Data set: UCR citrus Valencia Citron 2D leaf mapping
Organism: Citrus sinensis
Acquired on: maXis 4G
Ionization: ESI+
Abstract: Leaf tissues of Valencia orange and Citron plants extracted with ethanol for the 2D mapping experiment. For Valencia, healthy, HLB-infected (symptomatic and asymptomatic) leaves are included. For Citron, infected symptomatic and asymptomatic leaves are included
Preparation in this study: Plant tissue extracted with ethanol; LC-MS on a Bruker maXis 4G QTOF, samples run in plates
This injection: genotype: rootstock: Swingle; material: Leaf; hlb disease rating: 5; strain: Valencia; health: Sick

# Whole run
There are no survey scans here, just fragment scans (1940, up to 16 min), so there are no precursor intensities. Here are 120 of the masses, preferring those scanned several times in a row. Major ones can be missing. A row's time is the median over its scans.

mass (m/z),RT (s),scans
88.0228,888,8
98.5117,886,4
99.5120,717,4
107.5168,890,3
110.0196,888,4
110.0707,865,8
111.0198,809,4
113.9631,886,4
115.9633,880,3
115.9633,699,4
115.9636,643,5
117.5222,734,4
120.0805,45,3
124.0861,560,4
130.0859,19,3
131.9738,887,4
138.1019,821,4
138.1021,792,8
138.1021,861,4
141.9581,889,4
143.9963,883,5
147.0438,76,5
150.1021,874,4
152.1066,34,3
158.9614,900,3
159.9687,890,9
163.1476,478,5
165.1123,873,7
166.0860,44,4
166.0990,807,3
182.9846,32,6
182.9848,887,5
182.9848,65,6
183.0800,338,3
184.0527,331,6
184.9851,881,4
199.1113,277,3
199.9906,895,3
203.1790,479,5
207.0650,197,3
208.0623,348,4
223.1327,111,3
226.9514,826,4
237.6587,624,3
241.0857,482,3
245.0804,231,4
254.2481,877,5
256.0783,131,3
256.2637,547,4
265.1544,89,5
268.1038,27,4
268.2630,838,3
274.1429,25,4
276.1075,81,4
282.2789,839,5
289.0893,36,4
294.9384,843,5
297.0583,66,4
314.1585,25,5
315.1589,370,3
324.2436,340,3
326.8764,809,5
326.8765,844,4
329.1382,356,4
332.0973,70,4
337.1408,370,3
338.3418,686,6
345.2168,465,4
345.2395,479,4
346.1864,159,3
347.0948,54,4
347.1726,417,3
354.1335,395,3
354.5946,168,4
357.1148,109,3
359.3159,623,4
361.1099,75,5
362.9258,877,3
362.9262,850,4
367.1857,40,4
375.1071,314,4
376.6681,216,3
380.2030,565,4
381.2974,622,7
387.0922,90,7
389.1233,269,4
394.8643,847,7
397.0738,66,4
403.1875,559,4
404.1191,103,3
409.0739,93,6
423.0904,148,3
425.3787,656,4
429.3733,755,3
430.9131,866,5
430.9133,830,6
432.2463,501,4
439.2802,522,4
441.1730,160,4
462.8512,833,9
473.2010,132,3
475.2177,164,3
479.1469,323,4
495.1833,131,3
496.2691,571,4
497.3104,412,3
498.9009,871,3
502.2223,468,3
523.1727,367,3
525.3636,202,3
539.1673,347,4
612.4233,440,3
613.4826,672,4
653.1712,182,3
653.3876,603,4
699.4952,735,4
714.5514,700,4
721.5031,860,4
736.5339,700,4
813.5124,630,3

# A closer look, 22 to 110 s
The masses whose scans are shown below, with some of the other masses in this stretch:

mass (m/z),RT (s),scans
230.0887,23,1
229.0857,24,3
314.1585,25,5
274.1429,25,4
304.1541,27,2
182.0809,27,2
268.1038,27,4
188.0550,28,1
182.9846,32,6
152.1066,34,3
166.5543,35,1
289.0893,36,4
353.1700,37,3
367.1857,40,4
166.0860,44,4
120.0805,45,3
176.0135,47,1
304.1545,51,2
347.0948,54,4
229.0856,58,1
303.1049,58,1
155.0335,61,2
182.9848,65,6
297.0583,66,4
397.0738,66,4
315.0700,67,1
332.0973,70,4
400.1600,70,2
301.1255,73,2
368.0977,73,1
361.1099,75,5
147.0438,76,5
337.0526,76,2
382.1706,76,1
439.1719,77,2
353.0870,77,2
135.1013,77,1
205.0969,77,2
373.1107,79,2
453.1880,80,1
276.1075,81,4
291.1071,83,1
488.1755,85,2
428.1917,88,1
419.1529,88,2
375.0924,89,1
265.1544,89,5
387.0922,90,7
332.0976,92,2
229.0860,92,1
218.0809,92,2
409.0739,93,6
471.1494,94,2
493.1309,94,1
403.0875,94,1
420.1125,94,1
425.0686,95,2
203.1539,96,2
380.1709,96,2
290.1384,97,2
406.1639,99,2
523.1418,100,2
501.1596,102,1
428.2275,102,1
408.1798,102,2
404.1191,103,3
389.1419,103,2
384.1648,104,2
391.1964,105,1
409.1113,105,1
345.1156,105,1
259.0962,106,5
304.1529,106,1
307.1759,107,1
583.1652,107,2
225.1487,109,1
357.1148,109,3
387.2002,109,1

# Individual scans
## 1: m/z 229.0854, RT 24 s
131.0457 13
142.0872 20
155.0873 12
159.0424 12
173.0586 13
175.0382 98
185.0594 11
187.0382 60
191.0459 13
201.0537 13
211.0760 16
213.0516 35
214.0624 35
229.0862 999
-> Assigned product ions: 211.0760 C14H11O2+, 187.0382 C11H7O3+, 175.0382 C10H7O3+, 173.0586 C11H9O2+. The ion is C14H13O3+. (p = 1.00)

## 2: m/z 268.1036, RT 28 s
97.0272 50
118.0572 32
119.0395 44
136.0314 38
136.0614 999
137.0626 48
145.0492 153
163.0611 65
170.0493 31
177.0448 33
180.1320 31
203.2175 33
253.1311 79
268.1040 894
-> C10H14N5O4+; most likely C10H13N5O4 as [M+H]+. No structure assigned. (p = 0.93). Class: Purine nucleosides.
Candidates for C10H13N5O4 [M+H]+, with the chance of each:
  Adenosine, Nc1ncnc2c1ncn2C1OC(CO)C(O)C1O: 0.21
  2-(hydroxymethyl)-5-(2-imino-1H-purin-9-yl)oxolane-3,4-diol, N=c1nc2c(c[nH]1)ncn2C1OC(CO)C(O)C1O: 0.04
  other: 0.75

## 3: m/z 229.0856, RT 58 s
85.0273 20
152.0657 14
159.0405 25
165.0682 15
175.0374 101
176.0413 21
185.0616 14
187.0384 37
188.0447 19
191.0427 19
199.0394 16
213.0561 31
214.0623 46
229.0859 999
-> Assigned product ions: 199.0394 C12H7O3+, 187.0384 C11H7O3+, 175.0374 C10H7O3+, 85.0273 C4H5O2+. The ion is C14H13O3+. (p = 1.00).
Candidates, with the chance of each:
  Marmesin, CC(C)(O)C1Cc2cc3ccc(=O)oc3cc2O1 as [M+H-H2O]+: 0.10
  2-prop-1-en-2-yl-2,3-dihydrofuro[2,3-g]chromen-6-one, C=C(C)C1Cc2cc3oc(=O)ccc3cc2O1 as [M+H]+: 0.06
  angenomalin, C=C(C)C1Cc2c(ccc3ccc(=O)oc23)O1 as [M+H]+: 0.06
  other: 0.78

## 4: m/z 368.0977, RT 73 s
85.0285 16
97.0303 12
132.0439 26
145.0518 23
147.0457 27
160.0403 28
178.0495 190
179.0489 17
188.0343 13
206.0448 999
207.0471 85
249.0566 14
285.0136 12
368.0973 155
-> Peaks explained: 206.0448 C10H8NO4+, 178.0495 C9H8NO3+. C16H18NO9+; most likely C16H17NO9 as [M+H]+. No structure assigned. (p = 0.99).
Candidates for C16H17NO9 [M+H]+, with the chance of each:
  Xanthurenate-8-O-glucoside, O=C(O)c1cc(O)c2cccc(OC3OC(CO)C(O)C(O)C3O)c2n1: 0.16
  other: 0.84

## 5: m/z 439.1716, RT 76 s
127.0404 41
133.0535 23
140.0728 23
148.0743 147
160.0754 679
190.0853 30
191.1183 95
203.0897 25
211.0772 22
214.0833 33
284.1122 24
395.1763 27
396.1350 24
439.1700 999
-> Assigned ions: 191.1183 C11H15N2O+, 190.0853 C11H12NO2+, 160.0754 C10H10NO+, 148.0743 C9H10NO+. C20H27N2O9+; most likely C20H26N2O9 as [M+H]+. No structure assigned. (p = 0.94).
Candidates for C20H26N2O9 [M+H]+, with the chance of each:
  CNCCc1c[nH]c2ccc(OC3OC(COC(=O)CC(=O)O)C(O)C(O)C3O)cc12 (in silico): 0.18
  other: 0.82

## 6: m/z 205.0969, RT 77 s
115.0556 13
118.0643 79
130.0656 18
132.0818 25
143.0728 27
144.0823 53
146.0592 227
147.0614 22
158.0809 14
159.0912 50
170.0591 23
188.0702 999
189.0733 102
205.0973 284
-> Losses: H3N (ammonia) to 188.0702, CH2O2 (formic acid (or H2O + CO)) to 159.0912. Diagnostic: 159.0912 tryptophan immonium. Level 2: Tryptophan | C11H12N2O2 | [M+H]+ | c12ccccc1c(CC(N)C(=O)O)c[nH]2 Alternative with the same formula: O=C(O)CNCc1c[nH]c2ccccc12. Belongs to Organoheterocyclic compounds > Indoles and derivatives.

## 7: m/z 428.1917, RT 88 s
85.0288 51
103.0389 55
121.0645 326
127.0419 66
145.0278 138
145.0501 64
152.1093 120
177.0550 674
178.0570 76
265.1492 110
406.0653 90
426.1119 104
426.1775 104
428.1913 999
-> Small ions: 103.0389 C4H7O3+, 85.0288 C4H5O2+. No formula scored well. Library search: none.

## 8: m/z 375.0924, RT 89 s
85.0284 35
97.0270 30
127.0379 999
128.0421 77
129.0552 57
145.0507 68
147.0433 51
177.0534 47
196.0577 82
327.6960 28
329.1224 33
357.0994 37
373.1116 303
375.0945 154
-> Assigned product ions: 177.0534 C10H9O3+, 147.0433 C9H7O2+, 129.0552 C6H9O3+, 127.0379 C6H7O3+. C15H19O11+; most likely C15H18O11 as [M+H]+. No structure assigned. (p = 0.77).
Candidates for C15H18O11 [M+H]+, with the chance of each:
  Cc1occc(=O)c1OC1OC(COC(=O)CC(=O)O)C(O)C(O)C1O (in silico): 0.15
  other: 0.85

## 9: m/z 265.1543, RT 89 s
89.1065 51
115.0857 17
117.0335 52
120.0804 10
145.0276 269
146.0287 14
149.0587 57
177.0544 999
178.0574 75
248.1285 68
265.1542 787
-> Losses: H3N (ammonia) to 248.1285. Characteristic ions: 177.0544 feruloyl acylium. Level 2: Feruloylputrescine | C14H20N2O3 | [M+H]+ | COc1cc(C=CC(=O)NCCCCN)ccc1O. (Phenylpropanoids and polyketides / Cinnamic acids and derivatives)

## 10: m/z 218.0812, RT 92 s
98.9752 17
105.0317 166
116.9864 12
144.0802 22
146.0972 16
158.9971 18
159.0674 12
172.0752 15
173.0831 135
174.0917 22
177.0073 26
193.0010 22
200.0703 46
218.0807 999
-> Neutral losses: H2O to 200.0703, CO2 to 174.0917, C2H2O3 to 144.0802. Fragment formulas: 200.0703 C12H10NO2+, 174.0917 C11H12NO+, 172.0752 C11H10NO+, 146.0972 C10H12N+, 144.0802 C10H10N+. The ion is C12H12NO3+.

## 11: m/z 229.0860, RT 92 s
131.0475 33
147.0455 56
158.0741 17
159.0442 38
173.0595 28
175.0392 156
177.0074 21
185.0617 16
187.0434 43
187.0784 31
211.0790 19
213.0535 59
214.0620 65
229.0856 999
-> C14H13O3+; most likely C14H12O3 as [M+H]+. No structure assigned. (p = 0.80). Class: Coumarins and derivatives. A better scan would help confirm this.
Candidates for C14H12O3 [M+H]+, with the chance of each:
  Seselin, CC1(C)C=Cc2c(ccc3ccc(=O)oc23)O1: 0.08
  angenomalin, C=C(C)C1Cc2c(ccc3ccc(=O)oc23)O1: 0.07
  other: 0.85

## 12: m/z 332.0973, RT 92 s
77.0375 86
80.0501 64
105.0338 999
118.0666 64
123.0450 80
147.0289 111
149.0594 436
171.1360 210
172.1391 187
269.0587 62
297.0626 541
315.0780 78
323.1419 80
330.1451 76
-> C13H18NO9+; most likely C13H14O9 as [M+NH4]+. No structure assigned. A better scan would help confirm this. (p = 0.93).
Candidates for C13H14O9 [M+NH4]+, with the chance of each:
  2-benzoyloxy-3,4,5-trihydroxyhexanedioic acid, O=C(OC(C(=O)O)C(O)C(O)C(O)C(=O)O)c1ccccc1: 0.45
  O=C(OC(C(O)C(=O)O)C(O)C(O)C(=O)O)c1ccccc1 (in silico): 0.04
  other: 0.51

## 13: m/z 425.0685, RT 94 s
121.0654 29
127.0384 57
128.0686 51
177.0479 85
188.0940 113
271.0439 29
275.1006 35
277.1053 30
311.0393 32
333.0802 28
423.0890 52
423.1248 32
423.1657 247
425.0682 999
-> The ion is C16H18NaO12+. This ion alone may not settle the call.

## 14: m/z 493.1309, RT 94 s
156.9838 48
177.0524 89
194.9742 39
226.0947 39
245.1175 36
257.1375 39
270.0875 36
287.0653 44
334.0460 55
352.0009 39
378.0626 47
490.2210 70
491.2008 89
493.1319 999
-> C21H26NaO12+; most likely C21H26O12 as [M+Na]+. No structure assigned. (p = 0.90). Class: Coumarins and derivatives. A better scan would help confirm this.
Candidates for C21H26O12 [M+Na]+, with the chance of each:
  CC1OC(OCC2OC(Oc3ccc4ccc(=O)oc4c3)C(O)C(O)C2O)C(O)C(O)C1O: 0.29
  CC1OC(OC2C(Oc3ccc4ccc(=O)oc4c3)OC(CO)C(O)C2O)C(O)C(O)C1O: 0.07
  other: 0.64

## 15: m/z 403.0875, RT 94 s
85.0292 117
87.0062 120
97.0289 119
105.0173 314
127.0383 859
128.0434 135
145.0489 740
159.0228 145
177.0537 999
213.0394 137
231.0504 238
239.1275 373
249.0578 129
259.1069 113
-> Fragments: 177.0537 C10H9O3+, 145.0489 C6H9O4+, 127.0383 C6H7O3+, 105.0173 C3H5O4+. C16H19O12+; most likely C16H18O12 as [M+H]+. No structure assigned. (p = 0.91)

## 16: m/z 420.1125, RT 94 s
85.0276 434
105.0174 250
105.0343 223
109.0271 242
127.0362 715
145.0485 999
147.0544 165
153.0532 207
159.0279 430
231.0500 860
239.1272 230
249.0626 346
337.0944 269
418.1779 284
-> Appears at about the same time as scan 15, and the two masses fit one molecule, C16H18O12, as [M+H]+ there and [M+NH4]+ here. That would make the ion C16H22NO12+.

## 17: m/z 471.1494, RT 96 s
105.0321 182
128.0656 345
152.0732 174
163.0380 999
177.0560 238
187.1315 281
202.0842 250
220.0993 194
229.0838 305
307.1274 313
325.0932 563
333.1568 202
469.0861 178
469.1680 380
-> Elutes with scan 14, and together they fit one molecule, C21H26O12, as [M+Na]+ there and [M+H]+ here. That would make the ion C21H27O12+.

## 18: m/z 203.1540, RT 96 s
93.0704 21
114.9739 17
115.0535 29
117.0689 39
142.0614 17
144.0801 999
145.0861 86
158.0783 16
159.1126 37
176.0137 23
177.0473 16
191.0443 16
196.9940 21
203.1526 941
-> Neutral losses: C3H9N to 144.0801. C13H19N2+; most likely C13H18N2 as [M+H]+. No structure assigned. (p = 0.84) Class: Indoles and derivatives. A better scan would help confirm this.

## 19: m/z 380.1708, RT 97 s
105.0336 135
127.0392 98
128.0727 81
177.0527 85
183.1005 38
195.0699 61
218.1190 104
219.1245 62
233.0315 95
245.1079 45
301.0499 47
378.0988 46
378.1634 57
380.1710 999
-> Neutral losses: C6H10O5 to 218.1190. Ion formula probably C19H26NO7+. A better scan would help confirm this.

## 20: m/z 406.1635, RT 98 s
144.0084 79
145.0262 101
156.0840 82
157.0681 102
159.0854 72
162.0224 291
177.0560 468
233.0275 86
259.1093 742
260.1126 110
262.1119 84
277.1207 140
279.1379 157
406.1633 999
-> Neutral losses: C5H7NO3 to 277.1207. Ion formula probably C24H24NO5+. A better scan would help confirm this. (p = 0.74)

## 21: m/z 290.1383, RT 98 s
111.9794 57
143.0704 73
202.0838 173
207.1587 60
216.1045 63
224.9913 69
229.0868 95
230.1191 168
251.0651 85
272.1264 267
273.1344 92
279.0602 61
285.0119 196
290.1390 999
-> Neutral losses: H2O to 272.1264. Fragments: 272.1264 C16H18NO3+, 229.0868 C14H13O3+, 143.0704 C7H11O3+. Ion formula probably C16H20NO4+.

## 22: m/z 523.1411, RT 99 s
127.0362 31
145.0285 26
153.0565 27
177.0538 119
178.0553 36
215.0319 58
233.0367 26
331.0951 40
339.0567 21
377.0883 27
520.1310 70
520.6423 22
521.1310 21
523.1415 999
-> Tentatively COc1cc2ccc(=O)oc2cc1OC1OC(COC2OC(C)C(O)C(O)C2O)C(O)C(O)C1O or a related isomer (C22H28O13, [M+Na]+). A better scan would help confirm this. (p = 0.53).
Candidates for C22H28O13 [M+Na]+, with the chance of each:
  COc1cc2ccc(=O)oc2cc1OC1OC(COC2OC(C)C(O)C(O)C2O)C(O)C(O)C1O: 0.14
  Cc1cc(=O)c2c(O)cc(OC3OC(C)C(OC4OC(CO)C(O)C(O)C4O)C(O)C3O)cc2o1: 0.04
  COc1cc2ccc(=O)oc2cc1OC1OC(CO)C(O)C(O)C1OC1OC(C)C(O)C(O)C1O: 0.04
  other: 0.78

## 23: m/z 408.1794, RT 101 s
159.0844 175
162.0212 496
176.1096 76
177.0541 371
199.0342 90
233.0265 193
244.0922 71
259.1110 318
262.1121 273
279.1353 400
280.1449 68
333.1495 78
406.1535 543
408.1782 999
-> Neutral losses: C5H7NO3 to 279.1353. Assigned ions: 333.1495 C14H25N2O5S+, 259.1110 C11H19N2O3S+, 199.0342 C7H7N2O5+, 177.0541 C10H9O3+, 162.0212 C5H8NO3S+, 159.0844 C8H15OS+. The ion is C16H30N3O7S+. (p = 0.99) Class: Carboxylic acids and derivatives.

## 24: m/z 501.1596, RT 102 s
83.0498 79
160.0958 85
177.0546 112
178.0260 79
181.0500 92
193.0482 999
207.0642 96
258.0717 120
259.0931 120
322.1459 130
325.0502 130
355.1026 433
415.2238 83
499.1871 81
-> Appears at about the same time as scan 22, and together they fit one molecule, C22H28O13, as [M+Na]+ there and [M+H]+ here. So this ion is probably C22H29O13+.

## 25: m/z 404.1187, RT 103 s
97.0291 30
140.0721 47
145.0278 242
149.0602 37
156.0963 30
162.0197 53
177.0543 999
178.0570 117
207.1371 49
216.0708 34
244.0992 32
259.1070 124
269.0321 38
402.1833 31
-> Assigned product ions: 177.0543 C10H9O3+, 145.0278 C9H5O2+. Likely O-Feruloylgalactaric acid, COc1cc(C=CC(=O)OC(C(=O)O)C(O)C(O)C(O)C(=O)O)ccc1O (C16H18O11, [M+NH4]+). (p = 0.77).
Candidates for C16H18O11 [M+NH4]+, with the chance of each:
  O-Feruloylgalactaric acid, COc1cc(C=CC(=O)OC(C(=O)O)C(O)C(O)C(O)C(=O)O)ccc1O: 0.77
  other: 0.23

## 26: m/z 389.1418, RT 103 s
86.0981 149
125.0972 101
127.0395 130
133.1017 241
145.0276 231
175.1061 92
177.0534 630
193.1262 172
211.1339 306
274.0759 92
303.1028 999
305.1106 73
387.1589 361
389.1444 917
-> Small ions: 133.1017 C10H13+, 125.0972 C8H13O+. No formula scored well. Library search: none.

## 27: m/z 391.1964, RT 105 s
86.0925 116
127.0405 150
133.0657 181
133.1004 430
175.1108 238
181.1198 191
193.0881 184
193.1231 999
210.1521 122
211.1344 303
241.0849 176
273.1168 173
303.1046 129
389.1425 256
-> Neutral losses: C6H12O6 to 211.1344. Assigned product ions: 193.1231 C12H17O2+, 175.1108 C12H15O+, 133.1004 C10H13+, 133.0657 C9H9O+. Ion formula probably C18H31O9+. (p = 0.62)

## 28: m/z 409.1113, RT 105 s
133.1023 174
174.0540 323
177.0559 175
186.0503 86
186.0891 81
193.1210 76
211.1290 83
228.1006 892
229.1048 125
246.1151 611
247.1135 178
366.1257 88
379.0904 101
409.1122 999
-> Ion formula probably C17H22NaO10+. This ion alone may not settle the call.

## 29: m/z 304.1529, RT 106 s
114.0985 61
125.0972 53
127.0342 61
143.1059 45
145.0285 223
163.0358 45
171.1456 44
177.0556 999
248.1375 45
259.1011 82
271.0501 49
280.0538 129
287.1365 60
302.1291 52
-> The ion is C17H22NO4+. A better scan would help confirm this. (p = 0.97)

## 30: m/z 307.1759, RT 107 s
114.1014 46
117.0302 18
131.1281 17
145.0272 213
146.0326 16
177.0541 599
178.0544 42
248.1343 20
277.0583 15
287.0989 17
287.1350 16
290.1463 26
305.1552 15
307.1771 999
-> Assigned product ions: 177.0541 C10H9O3+, 145.0272 C9H5O2+, 114.1014 C5H12N3+. Likely Feruloyl agmatine, COc1cc(C=CC(=O)NCCCCNC(=N)N)ccc1O (C15H22N4O3, [M+H]+). (p = 0.83). Class: Cinnamic acids and derivatives.
Candidates for C15H22N4O3 [M+H]+, with the chance of each:
  Feruloyl agmatine, COc1cc(C=CC(=O)NCCCCNC(=N)N)ccc1O: 0.83
  other: 0.17

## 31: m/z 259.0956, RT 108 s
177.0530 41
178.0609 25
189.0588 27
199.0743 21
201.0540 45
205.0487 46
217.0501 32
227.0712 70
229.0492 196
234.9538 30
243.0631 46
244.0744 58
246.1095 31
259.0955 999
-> Neutral losses: C2H4O2 to 199.0743. Fragment formulas: 229.0492 C13H9O4+, 227.0712 C14H11O3+. C15H15O4+; most likely C15H14O4 as [M+H]+. No structure assigned. (p = 0.84)

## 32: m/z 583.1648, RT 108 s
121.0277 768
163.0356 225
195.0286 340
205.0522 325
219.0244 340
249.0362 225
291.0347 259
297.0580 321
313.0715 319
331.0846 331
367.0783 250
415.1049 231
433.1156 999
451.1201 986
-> Neutral losses: C5H8O4 to 451.1201. Fragment formulas: 451.1201 C21H23O11+, 121.0277 C7H5O2+. Ion formula probably C26H31O15+. (p = 0.84)

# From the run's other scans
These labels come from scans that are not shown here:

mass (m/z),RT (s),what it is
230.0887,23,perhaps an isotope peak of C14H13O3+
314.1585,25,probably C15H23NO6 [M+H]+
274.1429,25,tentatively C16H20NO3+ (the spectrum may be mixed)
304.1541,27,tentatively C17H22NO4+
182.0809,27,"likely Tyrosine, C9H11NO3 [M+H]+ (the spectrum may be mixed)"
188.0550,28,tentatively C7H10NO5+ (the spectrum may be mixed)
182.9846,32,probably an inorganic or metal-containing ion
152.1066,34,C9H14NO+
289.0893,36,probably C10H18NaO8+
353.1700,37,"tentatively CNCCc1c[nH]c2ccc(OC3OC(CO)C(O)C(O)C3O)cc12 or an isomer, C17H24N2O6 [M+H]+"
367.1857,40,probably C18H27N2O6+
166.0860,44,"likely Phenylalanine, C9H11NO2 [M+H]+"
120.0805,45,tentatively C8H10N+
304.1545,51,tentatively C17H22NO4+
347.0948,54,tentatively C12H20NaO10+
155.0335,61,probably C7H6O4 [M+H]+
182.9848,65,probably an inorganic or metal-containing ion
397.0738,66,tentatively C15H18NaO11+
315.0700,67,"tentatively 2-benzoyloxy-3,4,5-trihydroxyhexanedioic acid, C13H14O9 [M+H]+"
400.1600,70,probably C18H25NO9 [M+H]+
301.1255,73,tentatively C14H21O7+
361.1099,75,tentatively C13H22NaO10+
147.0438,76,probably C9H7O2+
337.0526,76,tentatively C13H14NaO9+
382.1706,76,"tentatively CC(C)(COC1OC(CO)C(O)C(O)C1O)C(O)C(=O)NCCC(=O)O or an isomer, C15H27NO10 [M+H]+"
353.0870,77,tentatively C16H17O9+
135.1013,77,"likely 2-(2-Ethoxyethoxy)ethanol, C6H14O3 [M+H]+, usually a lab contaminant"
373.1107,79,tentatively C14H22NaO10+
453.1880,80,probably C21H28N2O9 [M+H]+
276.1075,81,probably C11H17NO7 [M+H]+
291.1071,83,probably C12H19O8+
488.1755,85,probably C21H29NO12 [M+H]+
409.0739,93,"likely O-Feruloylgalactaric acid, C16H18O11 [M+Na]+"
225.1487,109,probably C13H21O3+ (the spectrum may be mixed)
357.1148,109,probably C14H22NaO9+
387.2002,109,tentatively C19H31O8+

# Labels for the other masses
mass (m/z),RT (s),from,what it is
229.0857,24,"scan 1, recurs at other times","C14H13O3+ (perhaps background, or a peak's tail)"
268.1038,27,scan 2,probably C10H13N5O4 [M+H]+
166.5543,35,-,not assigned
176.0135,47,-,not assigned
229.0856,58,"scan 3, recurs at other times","C14H13O3+ (perhaps background, or a peak's tail)"
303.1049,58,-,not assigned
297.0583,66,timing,probably [M+H-H2O]+ of the molecule that gives 315.0700 (C13H14O9)
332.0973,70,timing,probably [M+NH4]+ of the molecule that gives 315.0700 (C13H14O9)
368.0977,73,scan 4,probably C16H17NO9 [M+H]+
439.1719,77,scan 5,probably C20H26N2O9 [M+H]+
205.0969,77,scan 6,"putatively Tryptophan or an isomer, C11H12N2O2 [M+H]+"
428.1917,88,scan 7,not assigned
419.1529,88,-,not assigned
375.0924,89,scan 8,probably C15H18O11 [M+H]+
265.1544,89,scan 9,"putatively Feruloylputrescine, C14H20N2O3 [M+H]+"
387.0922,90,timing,probably [M+H]+ of the molecule that gives 409.0739 (likely O-Feruloylgalactaric acid)
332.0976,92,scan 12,probably C13H14O9 [M+NH4]+
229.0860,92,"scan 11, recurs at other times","probably C14H12O3 [M+H]+ (perhaps background, or a peak's tail)"
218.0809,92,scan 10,probably C12H12NO3+
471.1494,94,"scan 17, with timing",probably [M+H]+ of the molecule that gives 493.1309 (C21H26O12)
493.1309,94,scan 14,probably C21H26O12 [M+Na]+
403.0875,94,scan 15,probably C16H18O12 [M+H]+
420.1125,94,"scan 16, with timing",probably [M+NH4]+ of the molecule that gives 403.0875 (C16H18O12)
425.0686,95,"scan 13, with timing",probably [M+Na]+ of the molecule that gives 403.0875 (C16H18O12)
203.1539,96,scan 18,probably C13H18N2 [M+H]+
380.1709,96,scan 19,tentatively C19H26NO7+
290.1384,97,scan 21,tentatively C16H20NO4+
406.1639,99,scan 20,tentatively C24H24NO5+
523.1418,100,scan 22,"tentatively COc1cc2ccc(=O)oc2cc1OC1OC(COC2OC(C)C(O)C(O)C2O)C(O)C(O)C1O or an isomer, C22H28O13 [M+Na]+"
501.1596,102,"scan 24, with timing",probably [M+H]+ of the molecule that gives 523.1418 (C22H28O13)
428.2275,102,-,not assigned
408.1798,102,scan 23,C16H30N3O7S+
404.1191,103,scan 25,"likely O-Feruloylgalactaric acid, C16H18O11 [M+NH4]+"
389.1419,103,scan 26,not assigned
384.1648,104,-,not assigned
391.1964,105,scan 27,tentatively C18H31O9+
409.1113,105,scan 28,tentatively C17H22NaO10+
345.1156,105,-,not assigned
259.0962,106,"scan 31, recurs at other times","probably C15H14O4 [M+H]+ (perhaps background, or a peak's tail)"
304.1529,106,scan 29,probably C17H22NO4+
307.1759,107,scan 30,"likely Feruloyl agmatine, C15H22N4O3 [M+H]+"
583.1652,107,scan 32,tentatively C26H31O15+

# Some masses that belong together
- At 67 s, 3 masses probably come from one molecule, tentatively 2-benzoyloxy-3,4,5-trihydroxyhexanedioic acid (C13H14O9): 315.0700 [M+H]+, 332.0973 [M+NH4]+ and 297.0583 [M+H-H2O]+.
- At 93 s, 2 masses probably come from one molecule, likely O-Feruloylgalactaric acid (C16H18O11): 409.0739 [M+Na]+ and 387.0922 [M+H]+.
- At 94 s, 2 masses probably come from one molecule, C21H26O12: 493.1309 [M+Na]+ and 471.1494 [M+H]+.
- At 94 s, 3 masses probably come from one molecule, C16H18O12: 403.0875 [M+H]+, 425.0686 [M+Na]+ and 420.1125 [M+NH4]+.
- At 100 s, 2 masses probably come from one molecule, tentatively COc1cc2ccc(=O)oc2cc1OC1OC(COC2OC(C)C(O)C(O)C2O)C(O)C(O)C1O or an isomer (C22H28O13): 523.1418 [M+Na]+ and 501.1596 [M+H]+.